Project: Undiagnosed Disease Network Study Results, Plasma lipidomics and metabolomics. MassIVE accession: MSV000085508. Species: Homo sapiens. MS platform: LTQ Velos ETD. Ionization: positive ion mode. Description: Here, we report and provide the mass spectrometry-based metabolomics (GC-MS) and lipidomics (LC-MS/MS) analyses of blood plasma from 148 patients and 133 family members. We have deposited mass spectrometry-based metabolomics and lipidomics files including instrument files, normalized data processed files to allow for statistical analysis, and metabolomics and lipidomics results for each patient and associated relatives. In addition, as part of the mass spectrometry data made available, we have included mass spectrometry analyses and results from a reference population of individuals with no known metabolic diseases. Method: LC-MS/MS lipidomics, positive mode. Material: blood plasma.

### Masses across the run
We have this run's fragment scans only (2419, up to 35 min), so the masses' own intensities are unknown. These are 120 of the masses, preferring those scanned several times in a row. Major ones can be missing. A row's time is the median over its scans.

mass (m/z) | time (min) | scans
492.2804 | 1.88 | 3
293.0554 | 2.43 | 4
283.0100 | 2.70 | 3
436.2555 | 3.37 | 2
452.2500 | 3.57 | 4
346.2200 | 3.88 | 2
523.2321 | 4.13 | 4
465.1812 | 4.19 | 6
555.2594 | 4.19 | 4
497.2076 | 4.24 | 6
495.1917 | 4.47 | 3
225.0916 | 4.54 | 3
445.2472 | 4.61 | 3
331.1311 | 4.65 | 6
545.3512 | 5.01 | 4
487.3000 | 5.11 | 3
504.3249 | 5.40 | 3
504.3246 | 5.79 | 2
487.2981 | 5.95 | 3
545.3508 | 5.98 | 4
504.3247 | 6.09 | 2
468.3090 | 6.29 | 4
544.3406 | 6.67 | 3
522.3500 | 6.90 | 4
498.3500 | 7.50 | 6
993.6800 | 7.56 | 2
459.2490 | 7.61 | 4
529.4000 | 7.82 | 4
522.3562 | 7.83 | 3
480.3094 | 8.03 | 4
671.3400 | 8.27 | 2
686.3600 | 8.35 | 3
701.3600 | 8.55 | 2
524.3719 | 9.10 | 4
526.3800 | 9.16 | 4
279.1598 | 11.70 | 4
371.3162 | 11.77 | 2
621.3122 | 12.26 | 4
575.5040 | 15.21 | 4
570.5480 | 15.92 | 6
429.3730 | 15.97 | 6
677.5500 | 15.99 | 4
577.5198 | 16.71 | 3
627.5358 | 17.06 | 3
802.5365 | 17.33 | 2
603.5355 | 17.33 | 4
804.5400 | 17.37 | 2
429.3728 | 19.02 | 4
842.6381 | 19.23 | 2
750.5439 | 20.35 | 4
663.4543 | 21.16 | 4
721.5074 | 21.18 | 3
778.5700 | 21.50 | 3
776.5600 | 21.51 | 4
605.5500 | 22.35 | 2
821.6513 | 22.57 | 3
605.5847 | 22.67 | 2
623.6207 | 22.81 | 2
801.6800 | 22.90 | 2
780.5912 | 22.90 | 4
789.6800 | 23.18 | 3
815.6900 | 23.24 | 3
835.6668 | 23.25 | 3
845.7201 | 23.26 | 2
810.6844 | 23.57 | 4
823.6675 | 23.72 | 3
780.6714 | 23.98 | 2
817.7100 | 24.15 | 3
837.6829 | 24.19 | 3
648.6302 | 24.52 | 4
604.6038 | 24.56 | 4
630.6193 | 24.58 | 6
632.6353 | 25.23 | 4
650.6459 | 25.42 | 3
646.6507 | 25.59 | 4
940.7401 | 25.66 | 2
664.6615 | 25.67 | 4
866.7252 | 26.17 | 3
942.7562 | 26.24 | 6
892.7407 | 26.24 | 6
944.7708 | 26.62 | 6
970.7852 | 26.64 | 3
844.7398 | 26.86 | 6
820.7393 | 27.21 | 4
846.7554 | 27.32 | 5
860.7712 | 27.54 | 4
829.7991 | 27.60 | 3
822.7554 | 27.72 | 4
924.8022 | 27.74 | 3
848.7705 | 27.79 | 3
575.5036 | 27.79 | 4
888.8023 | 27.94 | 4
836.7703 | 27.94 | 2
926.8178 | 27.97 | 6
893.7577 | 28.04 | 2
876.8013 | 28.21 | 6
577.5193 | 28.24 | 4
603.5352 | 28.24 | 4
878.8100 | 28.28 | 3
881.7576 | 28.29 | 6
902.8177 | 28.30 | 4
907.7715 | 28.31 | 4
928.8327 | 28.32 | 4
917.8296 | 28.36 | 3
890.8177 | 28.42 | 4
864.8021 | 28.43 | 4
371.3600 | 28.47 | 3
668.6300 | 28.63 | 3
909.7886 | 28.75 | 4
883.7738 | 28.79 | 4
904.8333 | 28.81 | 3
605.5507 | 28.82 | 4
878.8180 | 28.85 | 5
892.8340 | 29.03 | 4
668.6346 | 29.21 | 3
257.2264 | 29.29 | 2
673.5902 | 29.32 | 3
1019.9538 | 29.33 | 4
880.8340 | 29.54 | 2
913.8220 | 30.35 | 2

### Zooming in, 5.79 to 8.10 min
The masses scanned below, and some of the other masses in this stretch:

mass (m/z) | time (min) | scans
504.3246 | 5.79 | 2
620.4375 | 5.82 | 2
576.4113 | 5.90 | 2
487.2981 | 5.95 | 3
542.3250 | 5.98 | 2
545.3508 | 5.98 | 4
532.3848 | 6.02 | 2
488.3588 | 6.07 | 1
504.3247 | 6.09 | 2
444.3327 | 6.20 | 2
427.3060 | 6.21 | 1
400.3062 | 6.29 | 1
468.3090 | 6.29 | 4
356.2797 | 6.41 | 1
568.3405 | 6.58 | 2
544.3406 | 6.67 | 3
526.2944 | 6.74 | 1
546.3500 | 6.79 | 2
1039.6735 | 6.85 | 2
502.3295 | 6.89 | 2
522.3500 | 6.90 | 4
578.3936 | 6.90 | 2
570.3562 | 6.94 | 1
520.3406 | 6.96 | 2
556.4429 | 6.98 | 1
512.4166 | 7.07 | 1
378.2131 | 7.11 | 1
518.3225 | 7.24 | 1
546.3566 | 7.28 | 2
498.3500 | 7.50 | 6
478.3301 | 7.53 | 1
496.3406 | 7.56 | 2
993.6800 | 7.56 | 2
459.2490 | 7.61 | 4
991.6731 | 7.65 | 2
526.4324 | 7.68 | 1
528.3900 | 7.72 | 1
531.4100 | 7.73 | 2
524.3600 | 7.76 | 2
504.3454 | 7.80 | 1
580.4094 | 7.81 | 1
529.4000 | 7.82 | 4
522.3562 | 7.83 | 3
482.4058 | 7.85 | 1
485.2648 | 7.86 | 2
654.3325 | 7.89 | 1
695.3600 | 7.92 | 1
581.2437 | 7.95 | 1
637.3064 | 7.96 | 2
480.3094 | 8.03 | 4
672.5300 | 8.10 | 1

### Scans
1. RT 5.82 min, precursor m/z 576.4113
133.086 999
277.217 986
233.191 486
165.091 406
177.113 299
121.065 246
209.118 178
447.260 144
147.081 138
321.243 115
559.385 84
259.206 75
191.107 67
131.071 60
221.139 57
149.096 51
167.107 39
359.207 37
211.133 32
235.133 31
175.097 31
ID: [M+NH4]+ of C30H54O9; best candidate, uncertain: Anapoe-X-114, CC(C)(C)CC(C)(C)c1ccc(OCCOCCOCCOCCOCCOCCOCCOCCO)cc1. (p = 0.61). Likely class: Benzene and substituted derivatives.
Peak assignments:
121.065 C8H9O+
131.071 C6H11O3+
133.086 C6H13O3+
147.081 C10H11O+
149.096 C10H13O+
165.091 C10H13O2+
177.113 C8H17O4+
191.107 C12H15O2+
209.118 C12H17O3+
221.139 C10H21O5+
233.191 C16H25O+
259.206 C18H27O+
277.217 C18H29O2+
447.260 C22H39O9+
559.385 C30H55O9+ (loss of NH3)
Possible structures for C30H54O9 [M+NH4]+ (probability):
Anapoe-X-114, CC(C)(C)CC(C)(C)c1ccc(OCCOCCOCCOCCOCCOCCOCCOCCO)cc1: 0.61
not listed: 0.39

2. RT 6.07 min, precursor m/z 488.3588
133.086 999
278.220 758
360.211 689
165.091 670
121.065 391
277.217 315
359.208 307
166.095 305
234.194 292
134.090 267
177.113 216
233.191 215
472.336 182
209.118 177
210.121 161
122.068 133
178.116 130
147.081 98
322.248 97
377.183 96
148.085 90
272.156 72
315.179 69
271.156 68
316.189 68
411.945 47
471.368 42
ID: [M+NH4]+ of C26H46O7; best candidate, uncertain: CC(C)(C)CC(C)(C)c1ccc(OCCOCCOCCOCCOCCOCCO)cc1.

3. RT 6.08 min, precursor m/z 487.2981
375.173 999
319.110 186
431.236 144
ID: [M+H]+ of C29H43O4P; best candidate, uncertain: CC(C)(C)c1cc2c(c(C(C)(C)C)c1)OP(=O)(O)Oc1c(cc(C(C)(C)C)cc1C(C)(C)C)C2. (p = 0.54). Likely class: Organic phosphoric acids and derivatives.
Peak assignments:
319.110 C17H20O4P+
375.173 C21H28O4P+
431.236 C25H36O4P+ (loss of C4H8)
Possible structures for C29H43O4P [M+H]+ (probability):
CC(C)(C)c1cc2c(c(C(C)(C)C)c1)OP(=O)(O)Oc1c(cc(C(C)(C)C)cc1C(C)(C)C)C2: 0.54
CC(C)(C)c1ccc2c(C(C)(C)C)c1Cc1c(C(C)(C)C)ccc(c1C(C)(C)C)OP(=O)(O)O2: 0.04
COP1(=O)Oc2c(cc(C(C)(C)C)cc2C(C)(C)C)-c2cc(C(C)(C)C)cc(C(C)(C)C)c2O1: 0.04
CC(C)(C)c1cc2c(c(C(C)(C)C)c1)Cc1c(cc(C(C)(C)C)cc1C(C)(C)C)OP(=O)(O)O2: 0.04
not listed: 0.34

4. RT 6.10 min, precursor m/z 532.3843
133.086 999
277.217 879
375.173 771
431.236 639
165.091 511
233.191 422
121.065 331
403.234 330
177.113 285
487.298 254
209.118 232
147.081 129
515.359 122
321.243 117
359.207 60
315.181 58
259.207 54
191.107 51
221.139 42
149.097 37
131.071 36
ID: Likely CC(C)(C)CC(C)(C)c1ccc(OCCOCCOCCOCCOCCOCCOCCO)cc1 (C28H50O8, [M+NH4]+). (p = 0.73). Likely class: Benzene and substituted derivatives.
Peak assignments:
121.065 C8H9O+
147.081 C10H11O+
165.091 C10H13O2+
191.107 C12H15O2+
209.118 C12H17O3+
233.191 C16H25O+
259.207 C18H27O+
277.217 C18H29O2+
315.181 C16H27O6+
359.207 C18H31O7+
403.234 C20H35O8+
515.359 C28H51O8+ (loss of NH3)
Possible structures for C28H50O8 [M+NH4]+ (probability):
CC(C)(C)CC(C)(C)c1ccc(OCCOCCOCCOCCOCCOCCOCCO)cc1: 0.73
not listed: 0.27

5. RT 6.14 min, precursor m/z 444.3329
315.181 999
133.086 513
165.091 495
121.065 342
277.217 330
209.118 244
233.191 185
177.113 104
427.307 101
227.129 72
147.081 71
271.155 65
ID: Likely CC(C)(C)CC(C)(C)c1ccc(OCCOCCOCCOCCOCCO)cc1 (C24H42O6, [M+NH4]+). (p = 0.71). Likely class: Benzene and substituted derivatives.
Peak assignments:
121.065 C8H9O+
147.081 C10H11O+
165.091 C10H13O2+
209.118 C12H17O3+
227.129 C12H19O4+
233.191 C16H25O+
271.155 C14H23O5+
315.181 C16H27O6+
427.307 C24H43O6+ (loss of NH3)
Possible structures for C24H42O6 [M+NH4]+ (probability):
CC(C)(C)CC(C)(C)c1ccc(OCCOCCOCCOCCOCCO)cc1: 0.71
CCCCCC(C)(C)c1ccc(OCCOCCOCCOCCOCCO)cc1: 0.04
not listed: 0.25

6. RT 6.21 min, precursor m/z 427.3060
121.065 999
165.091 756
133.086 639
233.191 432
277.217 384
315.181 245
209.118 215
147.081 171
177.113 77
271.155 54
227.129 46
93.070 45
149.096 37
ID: Comes out with scan 5, and the two masses fit one molecule, C24H42O6, as [M+NH4]+ there and [M+H]+ here. [M+H]+ of C24H42O6; best candidate, uncertain: CC(C)(C)CC(C)(C)c1ccc(OCCOCCOCCOCCOCCO)cc1. (p = 0.69). Likely class: Benzene and substituted derivatives.
Peak assignments:
93.070 C7H9+
121.065 C8H9O+
147.081 C10H11O+
165.091 C10H13O2+
209.118 C12H17O3+
227.129 C12H19O4+
233.191 C16H25O+
271.155 C14H23O5+
277.217 C18H29O2+
315.181 C16H27O6+
Possible structures for C24H42O6 [M+H]+ (probability):
CC(C)(C)CC(C)(C)c1ccc(OCCOCCOCCOCCOCCO)cc1: 0.69
CCCCCC(C)(C)c1ccc(OCCOCCOCCOCCOCCO)cc1: 0.04
not listed: 0.27

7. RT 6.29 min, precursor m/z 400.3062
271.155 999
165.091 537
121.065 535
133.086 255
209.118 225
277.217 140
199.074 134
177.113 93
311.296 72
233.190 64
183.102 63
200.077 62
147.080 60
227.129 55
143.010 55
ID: Likely Triton X-45(n=4), CC(C)(C)CC(C)(C)c1ccc(OCCOCCOCCOCCO)cc1 (C22H38O5, [M+NH4]+). (p = 0.73).
Peak assignments:
121.065 C8H9O+
147.080 C10H11O+
165.091 C10H13O2+
183.102 C10H15O3+
209.118 C12H17O3+
227.129 C12H19O4+
271.155 C14H23O5+
311.296 C20H39O2+ (loss of C2H3NO3)
Possible structures for C22H38O5 [M+NH4]+ (probability):
Triton X-45(n=4), CC(C)(C)CC(C)(C)c1ccc(OCCOCCOCCOCCO)cc1: 0.73
CCCCCC(C)(C)c1ccc(OCCOCCOCCOCCO)cc1: 0.04
not listed: 0.23

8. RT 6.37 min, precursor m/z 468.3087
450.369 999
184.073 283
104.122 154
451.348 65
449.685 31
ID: Ion formula C22H47NO7P+; adduct and structure open. This scan alone may not settle the call. Much of the strong signal is not assigned to this ion.

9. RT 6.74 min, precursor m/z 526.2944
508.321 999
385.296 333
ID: Tentative composition C30H36N7O2+. This scan alone may not settle the call. Much of the strong signal is not assigned to this ion.

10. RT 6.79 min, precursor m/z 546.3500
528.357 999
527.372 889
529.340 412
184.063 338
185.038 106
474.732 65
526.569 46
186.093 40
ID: Tentative composition C28H51NO7P+. The selected precursor is its M+2 isotope peak.

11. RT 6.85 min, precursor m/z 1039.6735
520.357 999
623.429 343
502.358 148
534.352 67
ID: Tentative composition C52H101N2O14P2+. This scan alone may not settle the call. Much of the strong signal is not assigned to this ion.

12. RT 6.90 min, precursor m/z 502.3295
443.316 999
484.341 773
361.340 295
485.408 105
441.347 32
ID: Tentative composition C26H49NO6P+. This scan alone may not settle the call.

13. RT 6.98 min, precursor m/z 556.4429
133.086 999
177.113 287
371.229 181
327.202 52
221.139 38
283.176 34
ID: Tentatively Octaethylene glycol monododecyl ether, CCCCCCCCCCCCOCCOCCOCCOCCOCCOCCOCCOCCO or a related isomer (C28H58O9, [M+NH4]+). (p = 0.68). Likely class: Organooxygen compounds.
Peak assignments:
133.086 C6H13O3+
177.113 C8H17O4+
327.202 C14H31O8+
371.229 C16H35O9+

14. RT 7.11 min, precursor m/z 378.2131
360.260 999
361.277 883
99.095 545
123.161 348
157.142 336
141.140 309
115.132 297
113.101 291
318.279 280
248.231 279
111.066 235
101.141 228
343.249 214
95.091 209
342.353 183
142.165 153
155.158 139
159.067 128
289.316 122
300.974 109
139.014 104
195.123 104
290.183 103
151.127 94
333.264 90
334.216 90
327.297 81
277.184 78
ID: Fragments with one fitting formula: 159.067 C8H7N4+, 139.014 C5H3N2O3+. No formula scored well. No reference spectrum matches.

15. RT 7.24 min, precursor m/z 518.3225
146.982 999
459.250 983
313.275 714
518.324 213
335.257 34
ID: Tentatively the lipid LPC 16:0 (C24H50NO7P, [M+Na]+). (p = 0.64).
Peak assignments:
146.982 C2H5NaO4P+
313.275 C19H37O3+
459.250 C21H41NaO7P+ (loss of C3H9N)
518.324 C24H50NNaO7P+ (precursor)

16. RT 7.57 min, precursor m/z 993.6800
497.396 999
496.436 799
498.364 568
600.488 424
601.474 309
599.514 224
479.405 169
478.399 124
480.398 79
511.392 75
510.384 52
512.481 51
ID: Tentative composition C48H101N2O14P2+. The selected precursor is its M+2 isotope peak. (p = 0.77)

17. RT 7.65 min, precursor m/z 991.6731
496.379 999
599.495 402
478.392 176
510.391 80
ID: Ion formula C48H101N2O14P2+; adduct and structure open. This scan alone may not settle the call. (p = 0.97).
Peak assignments:
510.391 C26H57NO6P+

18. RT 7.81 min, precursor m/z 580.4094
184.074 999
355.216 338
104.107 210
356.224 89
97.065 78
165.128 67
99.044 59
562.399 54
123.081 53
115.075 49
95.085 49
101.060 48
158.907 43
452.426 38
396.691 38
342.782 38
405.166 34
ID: Tentative composition C28H59N3O7P+. This scan alone may not settle the call. (p = 0.72).
Peak assignments:
95.085 C7H11+
97.065 C6H9O+
99.044 C5H7O2+
101.060 C5H9O2+
104.107 C5H14NO+
115.075 C6H11O2+
123.081 C8H11O+
165.128 C11H17O+
184.074 C5H15NO4P+
562.399 C28H57N3O6P+ (loss of H2O)

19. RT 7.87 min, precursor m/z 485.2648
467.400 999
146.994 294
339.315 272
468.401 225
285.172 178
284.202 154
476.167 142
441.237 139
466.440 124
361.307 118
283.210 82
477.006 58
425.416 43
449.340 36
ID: Ion formula C23H43NaO7P+; adduct and structure open. This scan alone may not settle the call.

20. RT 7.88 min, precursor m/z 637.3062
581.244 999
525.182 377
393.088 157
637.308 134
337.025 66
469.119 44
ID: Tentative composition C33H51O8P2+. Another ion of the same compound would help confirm this. (p = 0.67).
Peak assignments:
337.025 C11H15O8P2+
393.088 C15H23O8P2+
469.119 C21H27O8P2+
525.182 C25H35O8P2+
581.244 C29H43O8P2+ (loss of C4H8)
637.308 C33H51O8P2+ (precursor)

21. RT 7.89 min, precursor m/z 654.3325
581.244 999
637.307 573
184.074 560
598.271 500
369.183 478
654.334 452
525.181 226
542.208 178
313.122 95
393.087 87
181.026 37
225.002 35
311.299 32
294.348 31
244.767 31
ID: Tentative composition C33H54NO8P2+. This scan alone may not settle the call. (p = 0.72).
Peak assignments:
184.074 C5H15NO4P+
313.122 C22H17O2+
369.183 C19H30O5P+
393.087 C15H23O8P2+
525.181 C25H35O8P2+
542.208 C25H38NO8P2+
581.244 C29H43O8P2+ (loss of C4H11N)
598.271 C29H46NO8P2+ (loss of C4H8)
637.307 C33H51O8P2+ (loss of NH3)
654.334 C33H54NO8P2+ (precursor)

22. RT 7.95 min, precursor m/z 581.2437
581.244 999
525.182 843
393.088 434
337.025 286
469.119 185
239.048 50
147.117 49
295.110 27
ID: Mass differences fit C4H8 to 525.182. Fragments with one fitting formula: 147.117 C11H15+. No formula scored well. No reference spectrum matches.

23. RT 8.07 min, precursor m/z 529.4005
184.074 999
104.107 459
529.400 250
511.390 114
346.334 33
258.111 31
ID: Mass differences fit H2O to 511.390. Ranked ion formulas (unconfirmed): C32H53N2O4+ 0.84; C25H58N2O7P+ 0.14. If right, neutral C32H52N2O4, [M+H]+. Under C32H53N2O4+: peaks explained: 511.390 C32H51N2O3+, 104.107 C5H14NO+. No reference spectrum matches.

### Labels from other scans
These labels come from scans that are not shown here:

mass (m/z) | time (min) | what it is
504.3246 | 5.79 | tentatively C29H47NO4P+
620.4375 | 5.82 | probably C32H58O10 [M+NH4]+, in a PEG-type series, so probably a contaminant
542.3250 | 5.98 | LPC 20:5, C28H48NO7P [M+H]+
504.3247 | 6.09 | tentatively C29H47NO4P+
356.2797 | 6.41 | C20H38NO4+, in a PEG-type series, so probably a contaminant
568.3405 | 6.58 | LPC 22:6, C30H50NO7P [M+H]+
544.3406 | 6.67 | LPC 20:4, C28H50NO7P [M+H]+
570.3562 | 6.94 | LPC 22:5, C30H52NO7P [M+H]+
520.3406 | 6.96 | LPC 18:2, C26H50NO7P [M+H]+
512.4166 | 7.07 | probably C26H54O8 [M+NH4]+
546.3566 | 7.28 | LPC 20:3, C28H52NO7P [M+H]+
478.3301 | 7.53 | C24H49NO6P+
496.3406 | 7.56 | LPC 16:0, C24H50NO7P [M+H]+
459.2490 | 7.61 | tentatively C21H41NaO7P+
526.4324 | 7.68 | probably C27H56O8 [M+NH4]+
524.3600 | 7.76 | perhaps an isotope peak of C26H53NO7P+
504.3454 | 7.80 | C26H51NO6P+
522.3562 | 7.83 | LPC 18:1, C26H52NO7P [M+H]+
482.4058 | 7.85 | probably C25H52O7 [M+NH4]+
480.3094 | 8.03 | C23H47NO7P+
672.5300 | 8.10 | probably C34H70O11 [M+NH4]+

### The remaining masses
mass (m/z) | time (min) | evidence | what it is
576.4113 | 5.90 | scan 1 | tentatively Anapoe-X-114, C30H54O9 [M+NH4]+, usually a lab contaminant
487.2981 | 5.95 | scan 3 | tentatively CC(C)(C)c1cc2c(c(C(C)(C)C)c1)OP(=O)(O)Oc1c(cc(C(C)(C)C)cc1C(C)(C)C)C2, C29H43O4P [M+H]+, usually a lab contaminant
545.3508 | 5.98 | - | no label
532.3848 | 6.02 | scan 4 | likely CC(C)(C)CC(C)(C)c1ccc(OCCOCCOCCOCCOCCOCCOCCO)cc1, C28H50O8 [M+NH4]+, usually a lab contaminant
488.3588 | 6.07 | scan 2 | tentatively CC(C)(C)CC(C)(C)c1ccc(OCCOCCOCCOCCOCCOCCO)cc1, C26H46O7 [M+NH4]+, usually a lab contaminant
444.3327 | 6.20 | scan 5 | likely CC(C)(C)CC(C)(C)c1ccc(OCCOCCOCCOCCOCCO)cc1, C24H42O6 [M+NH4]+, usually a lab contaminant
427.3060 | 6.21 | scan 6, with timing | probably [M+H]+ of the molecule that gives 444.3327 (likely CC(C)(C)CC(C)(C)c1ccc(OCCOCCOCCOCCOCCO)cc1), usually a lab contaminant
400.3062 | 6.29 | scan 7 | likely Triton X-45(n=4), C22H38O5 [M+NH4]+, usually a lab contaminant
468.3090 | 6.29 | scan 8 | probably C22H47NO7P+ (the spectrum may be mixed)
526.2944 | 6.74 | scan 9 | tentatively C30H36N7O2+ (the spectrum may be mixed)
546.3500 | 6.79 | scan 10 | perhaps an isotope peak of C28H51NO7P+
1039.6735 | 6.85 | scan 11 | tentatively C52H101N2O14P2+ (the spectrum may be mixed)
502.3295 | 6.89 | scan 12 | tentatively C26H49NO6P+
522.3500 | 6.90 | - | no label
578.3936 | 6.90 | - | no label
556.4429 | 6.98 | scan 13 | tentatively Octaethylene glycol monododecyl ether or an isomer, C28H58O9 [M+NH4]+, usually a lab contaminant
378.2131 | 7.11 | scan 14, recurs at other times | no label (perhaps background, or a peak's tail)
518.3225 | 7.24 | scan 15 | tentatively LPC 16:0, C24H50NO7P [M+Na]+
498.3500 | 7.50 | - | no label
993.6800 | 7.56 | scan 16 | perhaps an isotope peak of C48H101N2O14P2+
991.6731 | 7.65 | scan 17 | probably C48H101N2O14P2+
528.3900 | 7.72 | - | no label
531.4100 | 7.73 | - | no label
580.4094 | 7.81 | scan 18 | tentatively C28H59N3O7P+
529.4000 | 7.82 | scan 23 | no label
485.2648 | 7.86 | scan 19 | probably C23H43NaO7P+
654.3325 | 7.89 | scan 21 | tentatively C33H54NO8P2+
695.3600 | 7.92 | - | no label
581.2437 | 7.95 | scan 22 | no label
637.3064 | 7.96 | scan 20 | tentatively C33H51O8P2+

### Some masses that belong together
- At 6.20 min, 2 masses probably come from one molecule, likely CC(C)(C)CC(C)(C)c1ccc(OCCOCCOCCOCCOCCO)cc1 (C24H42O6), usually a lab contaminant: 444.3327 [M+NH4]+ and 427.3060 [M+H]+.